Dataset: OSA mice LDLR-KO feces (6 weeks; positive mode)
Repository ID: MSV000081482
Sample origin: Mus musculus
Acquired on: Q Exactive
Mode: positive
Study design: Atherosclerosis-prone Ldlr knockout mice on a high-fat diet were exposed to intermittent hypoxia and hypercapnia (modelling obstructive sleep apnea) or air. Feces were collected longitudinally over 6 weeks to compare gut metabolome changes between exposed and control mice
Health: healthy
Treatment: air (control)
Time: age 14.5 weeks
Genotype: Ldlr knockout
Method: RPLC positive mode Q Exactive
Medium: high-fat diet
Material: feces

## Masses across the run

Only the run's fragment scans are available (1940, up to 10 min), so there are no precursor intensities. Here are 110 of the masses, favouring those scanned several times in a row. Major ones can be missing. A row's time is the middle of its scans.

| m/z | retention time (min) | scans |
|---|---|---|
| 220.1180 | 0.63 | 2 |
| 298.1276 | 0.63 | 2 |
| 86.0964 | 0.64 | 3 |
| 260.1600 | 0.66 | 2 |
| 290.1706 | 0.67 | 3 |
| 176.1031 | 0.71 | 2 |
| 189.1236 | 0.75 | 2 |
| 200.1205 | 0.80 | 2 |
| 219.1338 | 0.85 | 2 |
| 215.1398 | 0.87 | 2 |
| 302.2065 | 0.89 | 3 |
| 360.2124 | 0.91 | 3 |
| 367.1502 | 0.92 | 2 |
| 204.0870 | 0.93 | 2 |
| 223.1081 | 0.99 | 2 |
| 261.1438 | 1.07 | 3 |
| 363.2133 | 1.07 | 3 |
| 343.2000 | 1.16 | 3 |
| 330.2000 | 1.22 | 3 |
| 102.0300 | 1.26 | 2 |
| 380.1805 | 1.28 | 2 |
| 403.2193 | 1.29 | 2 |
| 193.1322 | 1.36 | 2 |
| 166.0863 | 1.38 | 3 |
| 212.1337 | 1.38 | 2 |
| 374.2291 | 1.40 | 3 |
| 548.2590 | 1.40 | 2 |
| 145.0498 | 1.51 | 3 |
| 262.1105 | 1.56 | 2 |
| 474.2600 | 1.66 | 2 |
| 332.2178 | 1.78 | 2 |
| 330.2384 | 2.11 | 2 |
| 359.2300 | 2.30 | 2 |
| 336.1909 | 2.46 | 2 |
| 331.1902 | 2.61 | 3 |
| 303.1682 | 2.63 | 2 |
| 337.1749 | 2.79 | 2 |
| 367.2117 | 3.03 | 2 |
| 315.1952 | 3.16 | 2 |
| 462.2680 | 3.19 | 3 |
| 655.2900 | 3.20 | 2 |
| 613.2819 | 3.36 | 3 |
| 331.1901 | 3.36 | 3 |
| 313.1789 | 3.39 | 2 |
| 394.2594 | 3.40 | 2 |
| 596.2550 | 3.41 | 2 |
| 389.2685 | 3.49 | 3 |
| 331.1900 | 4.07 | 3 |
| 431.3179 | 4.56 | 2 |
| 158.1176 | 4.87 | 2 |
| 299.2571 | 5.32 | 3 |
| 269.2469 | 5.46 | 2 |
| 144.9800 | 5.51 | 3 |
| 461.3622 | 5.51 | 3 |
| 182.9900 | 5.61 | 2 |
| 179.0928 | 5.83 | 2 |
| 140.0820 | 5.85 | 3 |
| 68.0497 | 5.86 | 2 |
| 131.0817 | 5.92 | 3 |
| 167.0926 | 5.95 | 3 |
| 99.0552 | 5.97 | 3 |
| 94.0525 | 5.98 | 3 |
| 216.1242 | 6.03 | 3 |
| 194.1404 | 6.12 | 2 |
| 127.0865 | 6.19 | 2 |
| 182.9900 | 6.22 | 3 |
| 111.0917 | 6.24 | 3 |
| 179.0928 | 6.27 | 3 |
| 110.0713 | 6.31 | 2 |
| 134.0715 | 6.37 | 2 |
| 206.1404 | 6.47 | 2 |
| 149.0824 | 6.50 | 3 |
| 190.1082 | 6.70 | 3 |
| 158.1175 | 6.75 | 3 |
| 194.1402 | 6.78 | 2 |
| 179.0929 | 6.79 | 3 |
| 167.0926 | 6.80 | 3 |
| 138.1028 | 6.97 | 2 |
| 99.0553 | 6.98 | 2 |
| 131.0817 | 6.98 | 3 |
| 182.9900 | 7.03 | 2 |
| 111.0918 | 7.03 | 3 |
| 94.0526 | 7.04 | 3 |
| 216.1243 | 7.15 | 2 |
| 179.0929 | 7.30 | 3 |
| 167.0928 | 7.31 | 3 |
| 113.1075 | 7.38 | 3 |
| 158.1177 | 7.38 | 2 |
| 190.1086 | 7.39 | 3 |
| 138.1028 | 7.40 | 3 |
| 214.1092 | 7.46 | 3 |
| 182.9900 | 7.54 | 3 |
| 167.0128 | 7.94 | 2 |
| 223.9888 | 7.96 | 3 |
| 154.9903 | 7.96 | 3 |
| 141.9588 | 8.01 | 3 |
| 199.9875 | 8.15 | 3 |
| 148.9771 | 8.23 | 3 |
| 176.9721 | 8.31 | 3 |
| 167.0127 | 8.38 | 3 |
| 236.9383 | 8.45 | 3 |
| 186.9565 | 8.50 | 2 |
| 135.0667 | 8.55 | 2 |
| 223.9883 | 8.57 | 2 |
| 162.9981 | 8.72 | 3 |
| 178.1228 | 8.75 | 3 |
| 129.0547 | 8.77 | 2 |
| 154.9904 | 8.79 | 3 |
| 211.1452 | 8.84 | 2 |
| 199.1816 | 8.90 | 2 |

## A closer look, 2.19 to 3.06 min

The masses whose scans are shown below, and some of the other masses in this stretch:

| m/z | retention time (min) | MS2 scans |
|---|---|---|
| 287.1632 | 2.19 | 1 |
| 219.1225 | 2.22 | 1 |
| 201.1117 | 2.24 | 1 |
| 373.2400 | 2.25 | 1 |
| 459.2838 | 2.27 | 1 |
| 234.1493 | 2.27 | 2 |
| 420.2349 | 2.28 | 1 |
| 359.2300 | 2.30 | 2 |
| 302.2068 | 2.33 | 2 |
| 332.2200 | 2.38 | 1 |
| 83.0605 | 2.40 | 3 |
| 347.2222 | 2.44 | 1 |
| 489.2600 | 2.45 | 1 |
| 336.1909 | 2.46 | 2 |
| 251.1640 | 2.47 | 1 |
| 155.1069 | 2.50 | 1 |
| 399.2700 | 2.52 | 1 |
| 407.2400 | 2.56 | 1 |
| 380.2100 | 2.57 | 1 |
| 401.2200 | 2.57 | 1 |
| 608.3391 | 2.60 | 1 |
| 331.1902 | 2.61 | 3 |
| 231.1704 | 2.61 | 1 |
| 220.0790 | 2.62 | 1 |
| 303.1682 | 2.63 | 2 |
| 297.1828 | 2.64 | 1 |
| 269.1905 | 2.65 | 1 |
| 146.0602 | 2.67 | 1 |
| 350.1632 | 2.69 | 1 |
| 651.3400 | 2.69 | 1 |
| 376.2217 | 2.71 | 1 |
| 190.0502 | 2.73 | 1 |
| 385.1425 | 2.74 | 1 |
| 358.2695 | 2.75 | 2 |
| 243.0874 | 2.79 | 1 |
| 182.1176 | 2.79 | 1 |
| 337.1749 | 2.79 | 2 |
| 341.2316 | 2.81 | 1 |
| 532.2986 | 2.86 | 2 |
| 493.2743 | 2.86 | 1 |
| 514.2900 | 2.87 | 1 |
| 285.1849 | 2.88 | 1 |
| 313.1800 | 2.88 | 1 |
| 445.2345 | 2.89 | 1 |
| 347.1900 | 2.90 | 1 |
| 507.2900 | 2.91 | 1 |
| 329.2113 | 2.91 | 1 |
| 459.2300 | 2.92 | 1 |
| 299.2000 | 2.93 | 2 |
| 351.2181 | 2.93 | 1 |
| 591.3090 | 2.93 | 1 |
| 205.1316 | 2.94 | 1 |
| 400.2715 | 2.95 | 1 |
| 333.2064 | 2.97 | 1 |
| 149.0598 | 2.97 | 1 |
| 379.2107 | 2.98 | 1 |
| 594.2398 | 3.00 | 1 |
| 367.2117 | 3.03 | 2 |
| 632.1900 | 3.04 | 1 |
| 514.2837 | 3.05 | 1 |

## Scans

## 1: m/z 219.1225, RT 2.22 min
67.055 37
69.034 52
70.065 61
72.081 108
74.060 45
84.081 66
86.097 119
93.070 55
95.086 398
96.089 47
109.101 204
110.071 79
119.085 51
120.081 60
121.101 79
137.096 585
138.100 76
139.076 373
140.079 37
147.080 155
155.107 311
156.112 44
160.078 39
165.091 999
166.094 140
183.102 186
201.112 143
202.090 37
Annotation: Losses from the precursor: H2O to 201.112, 2 H2O to 183.102, 3 H2O to 165.091, CH2O2 + H2O to 155.107. By mass alone: 120.081 C8H10N+, 109.101 C8H13+, 95.086 C7H11+, 86.097 C5H12N+, 84.081 C5H10N+, 72.081 C4H10N+, 70.065 C4H8N+.

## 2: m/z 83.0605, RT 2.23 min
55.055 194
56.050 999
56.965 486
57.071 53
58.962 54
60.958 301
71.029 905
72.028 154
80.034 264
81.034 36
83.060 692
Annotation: Ion formula C4H7N2+; adduct and structure open. A better scan would help confirm this. Some main peaks are unassigned, so the spectrum may be mixed.

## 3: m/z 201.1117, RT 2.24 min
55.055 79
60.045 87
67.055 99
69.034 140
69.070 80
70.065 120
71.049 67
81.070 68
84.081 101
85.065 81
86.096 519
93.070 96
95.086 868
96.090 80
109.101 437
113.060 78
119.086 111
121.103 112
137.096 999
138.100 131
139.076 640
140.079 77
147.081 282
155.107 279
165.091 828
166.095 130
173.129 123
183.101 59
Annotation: Losses from the precursor: 2 H2O to 165.091, CH2O2 to 155.107, 3 H2O to 147.081, CH2O2 + H2O to 137.096. By mass alone: 109.101 C8H13+, 95.086 C7H11+, 93.070 C7H9+, 84.081 C5H10N+, 81.070 C6H9+, 70.065 C4H8N+, 69.070 C5H9+, 67.055 C5H7+, 55.055 C4H7+.

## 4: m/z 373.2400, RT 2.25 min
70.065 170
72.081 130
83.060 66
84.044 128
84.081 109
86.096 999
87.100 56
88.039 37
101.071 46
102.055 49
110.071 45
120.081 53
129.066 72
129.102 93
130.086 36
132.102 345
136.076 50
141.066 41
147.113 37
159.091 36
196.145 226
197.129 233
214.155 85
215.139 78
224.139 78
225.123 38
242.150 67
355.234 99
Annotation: By mass alone: 120.081 C8H10N+, 86.096 C5H12N+, 84.081 C5H10N+, 84.044 C4H6NO+, 83.060 C4H7N2+, 72.081 C4H10N+, 70.065 C4H8N+. Possible markers: 86.096 (leucine or isoleucine immonium), 70.065 (proline immonium).

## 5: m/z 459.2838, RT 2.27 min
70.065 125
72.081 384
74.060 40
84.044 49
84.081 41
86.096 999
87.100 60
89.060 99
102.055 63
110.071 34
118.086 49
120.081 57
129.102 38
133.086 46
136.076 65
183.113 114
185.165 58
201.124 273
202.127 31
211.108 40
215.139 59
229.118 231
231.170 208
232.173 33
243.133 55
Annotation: Ion formula probably C21H39N4O7+. Estimated probability 0.70.
Peak formulas, by exact mass: 70.065: C4H8N+; 72.081: C4H10N+; 74.060: C3H8NO+; 84.044: C4H6NO+; 84.081: C5H10N+; 86.096: C5H12N+; 89.060: C4H9O2+; 102.055: C4H8NO2+; 118.086: C5H12NO2+; 120.081: C8H10N+; 133.086: C6H13O3+; 136.076: C8H10NO+; 183.113: C9H15N2O2+; 185.165: C10H21N2O+; 201.124: C9H17N2O3+; 211.108: C10H15N2O3+; 215.139: C10H19N2O3+; 229.118: C10H17N2O4+; 231.170: C11H23N2O3+; 243.133: C11H19N2O4+

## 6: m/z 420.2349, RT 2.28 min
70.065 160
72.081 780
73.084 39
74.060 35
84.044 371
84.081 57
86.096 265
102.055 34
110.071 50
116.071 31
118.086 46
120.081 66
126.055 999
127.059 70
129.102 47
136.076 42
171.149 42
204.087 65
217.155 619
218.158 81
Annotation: Ion formula probably C18H34N3O8+. Estimated probability 0.52.
Peak formulas, by exact mass: 70.065: C4H8N+; 72.081: C4H10N+; 84.044: C4H6NO+; 84.081: C5H10N+; 86.096: C5H12N+; 110.071: C5H8N3+; 118.086: C5H12NO2+; 120.081: C8H10N+; 126.055: C6H8NO2+; 129.102: C6H13N2O+; 136.076: C8H10NO+; 171.149: C9H19N2O+; 204.087: C8H14NO5+; 217.155: C10H21N2O3+

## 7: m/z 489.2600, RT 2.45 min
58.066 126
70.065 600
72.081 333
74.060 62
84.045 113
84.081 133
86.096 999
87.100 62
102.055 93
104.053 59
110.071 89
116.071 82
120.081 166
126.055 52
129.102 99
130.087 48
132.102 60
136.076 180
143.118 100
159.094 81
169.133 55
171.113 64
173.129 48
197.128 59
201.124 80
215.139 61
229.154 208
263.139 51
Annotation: Ion formula C21H37N4O9+; adduct and structure open. Estimated probability 0.92.
Peak formulas, by exact mass: 58.066: C3H8N+; 70.065: C4H8N+; 72.081: C4H10N+; 74.060: C3H8NO+; 84.045: C4H6NO+; 84.081: C5H10N+; 86.096: C5H12N+; 102.055: C4H8NO2+; 110.071: C5H8N3+; 116.071: C5H10NO2+; 120.081: C8H10N+; 126.055: C6H8NO2+; 129.102: C6H13N2O+; 130.087: C6H12NO2+; 132.102: C6H14NO2+; 136.076: C8H10NO+; 143.118: C7H15N2O+; 169.133: C9H17N2O+; 171.113: C8H15N2O2+; 173.129: C8H17N2O2+; 197.128: C10H17N2O2+; 201.124: C9H17N2O3+; 215.139: C10H19N2O3+; 229.154: C11H21N2O3+; 263.139: C14H19N2O3+

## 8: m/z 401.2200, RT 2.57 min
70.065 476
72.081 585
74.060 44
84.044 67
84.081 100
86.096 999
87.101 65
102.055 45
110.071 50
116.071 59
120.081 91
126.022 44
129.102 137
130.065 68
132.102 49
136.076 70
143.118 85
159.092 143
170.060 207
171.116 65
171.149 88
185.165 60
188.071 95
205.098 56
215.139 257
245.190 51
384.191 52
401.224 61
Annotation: By mass alone: 130.065 C9H8N+, 120.081 C8H10N+, 116.071 C5H10NO2+, 86.096 C5H12N+, 84.081 C5H10N+, 84.044 C4H6NO+, 72.081 C4H10N+, 70.065 C4H8N+. Possible markers: 86.096 (leucine or isoleucine immonium), 70.065 (proline immonium). Candidate ion formulas, none certain: C21H29N4O4+, score 0.17; C18H33N4O4S+, score 0.15.

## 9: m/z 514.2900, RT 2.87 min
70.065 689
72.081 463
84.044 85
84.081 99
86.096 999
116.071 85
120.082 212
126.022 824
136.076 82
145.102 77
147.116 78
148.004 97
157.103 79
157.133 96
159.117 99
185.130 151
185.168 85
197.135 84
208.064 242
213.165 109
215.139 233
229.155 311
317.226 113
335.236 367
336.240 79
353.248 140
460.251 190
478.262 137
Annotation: By mass alone: 159.117 C12H15+, 145.102 C11H13+, 116.071 C5H10NO2+, 86.096 C5H12N+, 84.081 C5H10N+, 84.044 C4H6NO+, 72.081 C4H10N+, 70.065 C4H8N+. Possible markers: 86.096 (leucine or isoleucine immonium), 70.065 (proline immonium).

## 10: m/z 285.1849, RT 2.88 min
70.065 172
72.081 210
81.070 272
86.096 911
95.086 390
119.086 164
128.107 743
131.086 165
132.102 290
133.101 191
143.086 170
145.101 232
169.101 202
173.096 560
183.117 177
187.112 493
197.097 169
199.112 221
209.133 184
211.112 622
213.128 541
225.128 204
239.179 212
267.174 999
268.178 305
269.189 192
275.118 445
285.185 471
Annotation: Losses from the precursor: H2O to 267.174, CH2O2 to 239.179. By mass alone: 169.101 C13H13+, 145.101 C11H13+, 143.086 C11H11+, 133.101 C10H13+, 131.086 C10H11+, 119.086 C9H11+, 95.086 C7H11+, 86.096 C5H12N+, 81.070 C6H9+, 72.081 C4H10N+, 70.065 C4H8N+. Possible markers: 86.096 (leucine or isoleucine immonium), 70.065 (proline immonium).

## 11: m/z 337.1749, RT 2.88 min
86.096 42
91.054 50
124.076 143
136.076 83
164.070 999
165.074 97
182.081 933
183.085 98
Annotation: Ion formula probably C17H25N2O5+. Another ion of the same compound would help confirm this. Estimated probability 0.71.
Peak formulas, by exact mass: 86.096: C5H12N+; 91.054: C7H7+; 124.076: C7H10NO+; 136.076: C8H10NO+; 164.070: C9H10NO2+; 182.081: C9H12NO3+

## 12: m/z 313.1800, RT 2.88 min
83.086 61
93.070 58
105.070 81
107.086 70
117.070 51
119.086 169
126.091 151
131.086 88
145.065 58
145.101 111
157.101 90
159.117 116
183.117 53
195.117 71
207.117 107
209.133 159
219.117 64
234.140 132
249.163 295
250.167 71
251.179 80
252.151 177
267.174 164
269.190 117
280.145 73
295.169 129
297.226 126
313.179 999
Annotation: Losses from the precursor: H2O to 295.169, CO2 to 269.190, CH2O2 to 267.174, CH2O2 + H2O to 249.163. By mass alone: 159.117 C12H15+, 157.101 C12H13+, 145.101 C11H13+, 131.086 C10H11+, 119.086 C9H11+, 117.070 C9H9+, 107.086 C8H11+, 105.070 C8H9+, 93.070 C7H9+, 83.086 C6H11+.

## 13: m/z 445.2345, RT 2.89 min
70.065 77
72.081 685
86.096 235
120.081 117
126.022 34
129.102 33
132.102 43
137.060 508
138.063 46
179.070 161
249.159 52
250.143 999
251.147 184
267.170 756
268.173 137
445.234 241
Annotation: Tentatively JBIR-94, COc1cc(CCC(=O)NCCCCNC(=O)CCc2ccc(O)c(OC)c2)ccc1O (C24H32N2O6, [M+H]+). Estimated probability 0.62. Class: Phenols.
Peak formulas, by exact mass: 70.065: C4H8N+; 72.081: C4H10N+; 86.096: C5H12N+; 120.081: C8H10N+; 132.102: C6H14NO2+; 137.060: C8H9O2+; 179.070: C10H11O3+; 249.159: C14H21N2O2+; 250.143: C14H20NO3+; 267.170: C14H23N2O3+; 445.234: C24H33N2O6+ precursor
Ranked candidates for C24H32N2O6 [M+H]+: JBIR-94, COc1cc(CCC(=O)NCCCCNC(=O)CCc2ccc(O)c(OC)c2)ccc1O (0.62); COc1ccc(CCC(=O)NCCCCNC(=O)CCc2ccc(OC)c(O)c2)cc1O (in silico) (0.03); other (0.35)

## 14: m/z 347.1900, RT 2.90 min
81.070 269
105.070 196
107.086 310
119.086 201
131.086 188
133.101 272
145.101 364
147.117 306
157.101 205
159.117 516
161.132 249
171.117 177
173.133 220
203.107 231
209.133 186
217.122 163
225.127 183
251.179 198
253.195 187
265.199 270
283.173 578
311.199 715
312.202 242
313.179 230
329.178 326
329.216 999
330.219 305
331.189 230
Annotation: Losses from the precursor: CH2O2 + H2O to 283.173. By mass alone: 173.133 C13H17+, 171.117 C13H15+, 161.132 C12H17+, 159.117 C12H15+, 157.101 C12H13+, 147.117 C11H15+, 145.101 C11H13+, 133.101 C10H13+, 131.086 C10H11+, 119.086 C9H11+, 107.086 C8H11+, 105.070 C8H9+, 81.070 C6H9+.

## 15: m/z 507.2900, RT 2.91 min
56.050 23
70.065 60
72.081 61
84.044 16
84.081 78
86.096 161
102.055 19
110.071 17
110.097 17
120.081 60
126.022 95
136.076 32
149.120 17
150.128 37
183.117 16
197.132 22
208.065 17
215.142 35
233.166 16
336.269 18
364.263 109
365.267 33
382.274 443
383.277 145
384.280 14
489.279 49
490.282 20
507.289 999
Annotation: Losses from the precursor: H2O to 489.279. By mass alone: 150.128 C10H16N+, 120.081 C8H10N+, 86.096 C5H12N+, 84.081 C5H10N+, 72.081 C4H10N+, 70.065 C4H8N+, 56.050 C3H6N+. Possible markers: 86.096 (leucine or isoleucine immonium), 84.081 (lysine or pipecolate immonium). Candidate ion formulas, none certain: C23H43N2O10+, score 0.27; C27H43N2O5S+, score 0.19.

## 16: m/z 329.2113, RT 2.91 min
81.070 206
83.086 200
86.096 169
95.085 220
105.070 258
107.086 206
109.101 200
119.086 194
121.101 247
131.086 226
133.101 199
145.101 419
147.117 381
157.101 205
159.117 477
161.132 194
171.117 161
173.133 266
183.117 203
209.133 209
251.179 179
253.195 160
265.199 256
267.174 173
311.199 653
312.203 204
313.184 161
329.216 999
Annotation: Losses from the precursor: H2O to 311.199. By mass alone: 173.133 C13H17+, 171.117 C13H15+, 161.132 C12H17+, 159.117 C12H15+, 157.101 C12H13+, 147.117 C11H15+, 145.101 C11H13+, 133.101 C10H13+, 131.086 C10H11+, 121.101 C9H13+, 119.086 C9H11+, 109.101 C8H13+, 107.086 C8H11+, 105.070 C8H9+, 95.085 C7H11+, 86.096 C5H12N+, 83.086 C6H11+, 81.070 C6H9+. Possible markers: 86.096 (leucine or isoleucine immonium).

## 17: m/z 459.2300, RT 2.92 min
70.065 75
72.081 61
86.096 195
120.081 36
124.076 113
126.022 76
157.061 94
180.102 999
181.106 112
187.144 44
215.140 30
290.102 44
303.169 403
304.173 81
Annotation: By mass alone: 86.096 C5H12N+, 72.081 C4H10N+, 70.065 C4H8N+. Possible markers: 86.096 (leucine or isoleucine immonium). Candidate ion formulas, none certain: C25H35N2O4S+, score 0.14.

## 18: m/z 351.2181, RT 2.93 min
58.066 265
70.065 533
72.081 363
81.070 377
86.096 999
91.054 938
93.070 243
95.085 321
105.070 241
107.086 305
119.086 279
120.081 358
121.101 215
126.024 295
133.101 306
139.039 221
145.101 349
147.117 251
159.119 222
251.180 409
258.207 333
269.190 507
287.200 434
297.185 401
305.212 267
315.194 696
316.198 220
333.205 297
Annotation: Losses from the precursor: CH2O2 to 305.212, 3 H2O to 297.185. By mass alone: 147.117 C11H15+, 145.101 C11H13+, 133.101 C10H13+, 121.101 C9H13+, 120.081 C8H10N+, 119.086 C9H11+, 107.086 C8H11+, 105.070 C8H9+, 95.085 C7H11+, 93.070 C7H9+, 91.054 C7H7+, 86.096 C5H12N+, 81.070 C6H9+, 72.081 C4H10N+, 70.065 C4H8N+, 58.066 C3H8N+. Possible markers: 120.081 (phenylalanine immonium), 91.054 (benzyl or tropylium), 86.096 (leucine or isoleucine immonium).

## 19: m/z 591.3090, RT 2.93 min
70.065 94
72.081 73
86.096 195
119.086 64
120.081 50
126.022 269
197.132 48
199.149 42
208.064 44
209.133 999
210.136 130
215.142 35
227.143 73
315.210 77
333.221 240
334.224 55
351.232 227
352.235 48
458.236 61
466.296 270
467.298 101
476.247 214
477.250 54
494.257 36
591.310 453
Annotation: Ion formula C31H47N2O7S+; adduct and structure open. Estimated probability 0.92. Class: Steroids and steroid derivatives.
Peak formulas, by exact mass: 70.065: C4H8N+; 72.081: C4H10N+; 86.096: C5H12N+; 119.086: C9H11+; 120.081: C8H10N+; 126.022: C2H8NO3S+; 197.132: C15H17+; 199.149: C15H19+; 208.064: C7H14NO4S+; 227.143: C16H19O+; 591.310: C31H47N2O7S+ precursor

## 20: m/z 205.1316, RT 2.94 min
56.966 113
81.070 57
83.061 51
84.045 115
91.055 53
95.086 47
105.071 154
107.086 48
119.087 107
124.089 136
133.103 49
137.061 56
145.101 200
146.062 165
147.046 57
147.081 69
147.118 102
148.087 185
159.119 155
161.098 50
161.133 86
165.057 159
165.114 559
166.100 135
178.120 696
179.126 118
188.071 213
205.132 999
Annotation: Ion formula probably C10H18N2NaO+. A better scan would help confirm this.

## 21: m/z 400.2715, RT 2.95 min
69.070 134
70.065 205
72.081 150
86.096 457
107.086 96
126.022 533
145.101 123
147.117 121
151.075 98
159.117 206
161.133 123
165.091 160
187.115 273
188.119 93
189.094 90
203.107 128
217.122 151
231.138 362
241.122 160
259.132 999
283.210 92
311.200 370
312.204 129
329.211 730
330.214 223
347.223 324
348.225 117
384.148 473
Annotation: By mass alone: 161.133 C12H17+, 159.117 C12H15+, 147.117 C11H15+, 145.101 C11H13+, 107.086 C8H11+, 86.096 C5H12N+, 72.081 C4H10N+, 70.065 C4H8N+, 69.070 C5H9+. Possible markers: 86.096 (leucine or isoleucine immonium), 70.065 (proline immonium).

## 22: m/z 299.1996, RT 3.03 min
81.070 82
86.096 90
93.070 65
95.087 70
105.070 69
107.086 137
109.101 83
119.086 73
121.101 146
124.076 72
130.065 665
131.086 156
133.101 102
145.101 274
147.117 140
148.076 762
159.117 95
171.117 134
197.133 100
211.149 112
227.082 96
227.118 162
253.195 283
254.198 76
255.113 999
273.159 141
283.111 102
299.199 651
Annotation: Ion formula probably C20H27O2+. Some main peaks are unassigned, so the spectrum may be mixed.

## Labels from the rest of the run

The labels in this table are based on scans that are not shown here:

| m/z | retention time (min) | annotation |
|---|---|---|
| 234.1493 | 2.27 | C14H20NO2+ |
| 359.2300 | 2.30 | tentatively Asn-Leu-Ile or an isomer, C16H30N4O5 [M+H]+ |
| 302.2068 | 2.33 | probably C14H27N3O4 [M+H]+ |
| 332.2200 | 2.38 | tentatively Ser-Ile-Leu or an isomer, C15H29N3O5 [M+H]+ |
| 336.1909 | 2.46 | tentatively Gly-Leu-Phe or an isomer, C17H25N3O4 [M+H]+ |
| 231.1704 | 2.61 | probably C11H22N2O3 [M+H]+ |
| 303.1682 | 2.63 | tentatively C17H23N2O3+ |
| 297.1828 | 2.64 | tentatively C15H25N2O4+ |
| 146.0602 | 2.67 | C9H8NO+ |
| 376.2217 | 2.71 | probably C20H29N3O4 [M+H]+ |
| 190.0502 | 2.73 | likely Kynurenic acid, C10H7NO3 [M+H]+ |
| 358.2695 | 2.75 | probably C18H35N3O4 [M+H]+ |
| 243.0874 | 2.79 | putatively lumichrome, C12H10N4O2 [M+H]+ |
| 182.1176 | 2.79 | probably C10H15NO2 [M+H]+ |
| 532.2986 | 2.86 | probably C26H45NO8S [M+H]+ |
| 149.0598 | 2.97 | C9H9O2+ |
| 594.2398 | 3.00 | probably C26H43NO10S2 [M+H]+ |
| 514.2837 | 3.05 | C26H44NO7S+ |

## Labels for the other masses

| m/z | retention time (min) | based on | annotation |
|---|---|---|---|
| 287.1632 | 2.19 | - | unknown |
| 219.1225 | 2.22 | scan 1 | unknown |
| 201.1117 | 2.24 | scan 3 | unknown |
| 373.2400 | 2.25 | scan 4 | unknown |
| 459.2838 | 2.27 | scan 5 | tentatively C21H39N4O7+ |
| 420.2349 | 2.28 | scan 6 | tentatively C18H34N3O8+ |
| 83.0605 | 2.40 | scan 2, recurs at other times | probably C4H7N2+ (the spectrum may be mixed) (perhaps background, or a peak's tail) |
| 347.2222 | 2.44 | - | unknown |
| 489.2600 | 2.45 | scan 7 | C21H37N4O9+ |
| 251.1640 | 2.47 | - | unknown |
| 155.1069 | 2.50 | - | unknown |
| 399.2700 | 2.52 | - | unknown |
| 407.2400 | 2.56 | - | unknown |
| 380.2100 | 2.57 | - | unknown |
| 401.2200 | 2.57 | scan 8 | unknown |
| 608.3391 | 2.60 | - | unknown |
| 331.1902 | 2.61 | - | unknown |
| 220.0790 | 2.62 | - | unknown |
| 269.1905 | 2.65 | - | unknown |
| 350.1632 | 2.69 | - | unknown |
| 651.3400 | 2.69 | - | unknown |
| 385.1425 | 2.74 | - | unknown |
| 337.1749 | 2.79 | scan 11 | tentatively C17H25N2O5+ |
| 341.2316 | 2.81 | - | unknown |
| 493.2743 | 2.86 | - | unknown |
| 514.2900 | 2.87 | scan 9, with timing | probably [M+H-H2O]+ of the molecule that gives 532.2986 (C26H45NO8S) |
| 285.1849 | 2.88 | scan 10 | unknown |
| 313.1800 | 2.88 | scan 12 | unknown |
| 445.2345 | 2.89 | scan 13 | tentatively JBIR-94, C24H32N2O6 [M+H]+ |
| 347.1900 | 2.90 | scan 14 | unknown |
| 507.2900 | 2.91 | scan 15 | unknown |
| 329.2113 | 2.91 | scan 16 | unknown |
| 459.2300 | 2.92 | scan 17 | unknown |
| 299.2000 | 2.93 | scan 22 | tentatively C20H27O2+ (the spectrum may be mixed) |
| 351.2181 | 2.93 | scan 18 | unknown |
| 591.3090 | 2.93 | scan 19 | C31H47N2O7S+ |
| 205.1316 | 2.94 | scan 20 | tentatively C10H18N2NaO+ |
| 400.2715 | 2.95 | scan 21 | unknown |
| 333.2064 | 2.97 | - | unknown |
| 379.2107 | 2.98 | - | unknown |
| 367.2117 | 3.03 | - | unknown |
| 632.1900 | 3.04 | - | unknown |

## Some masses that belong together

- At 2.86 min, 2 masses probably come from one molecule, C26H45NO8S: 532.2986 [M+H]+ and 514.2900 [M+H-H2O]+.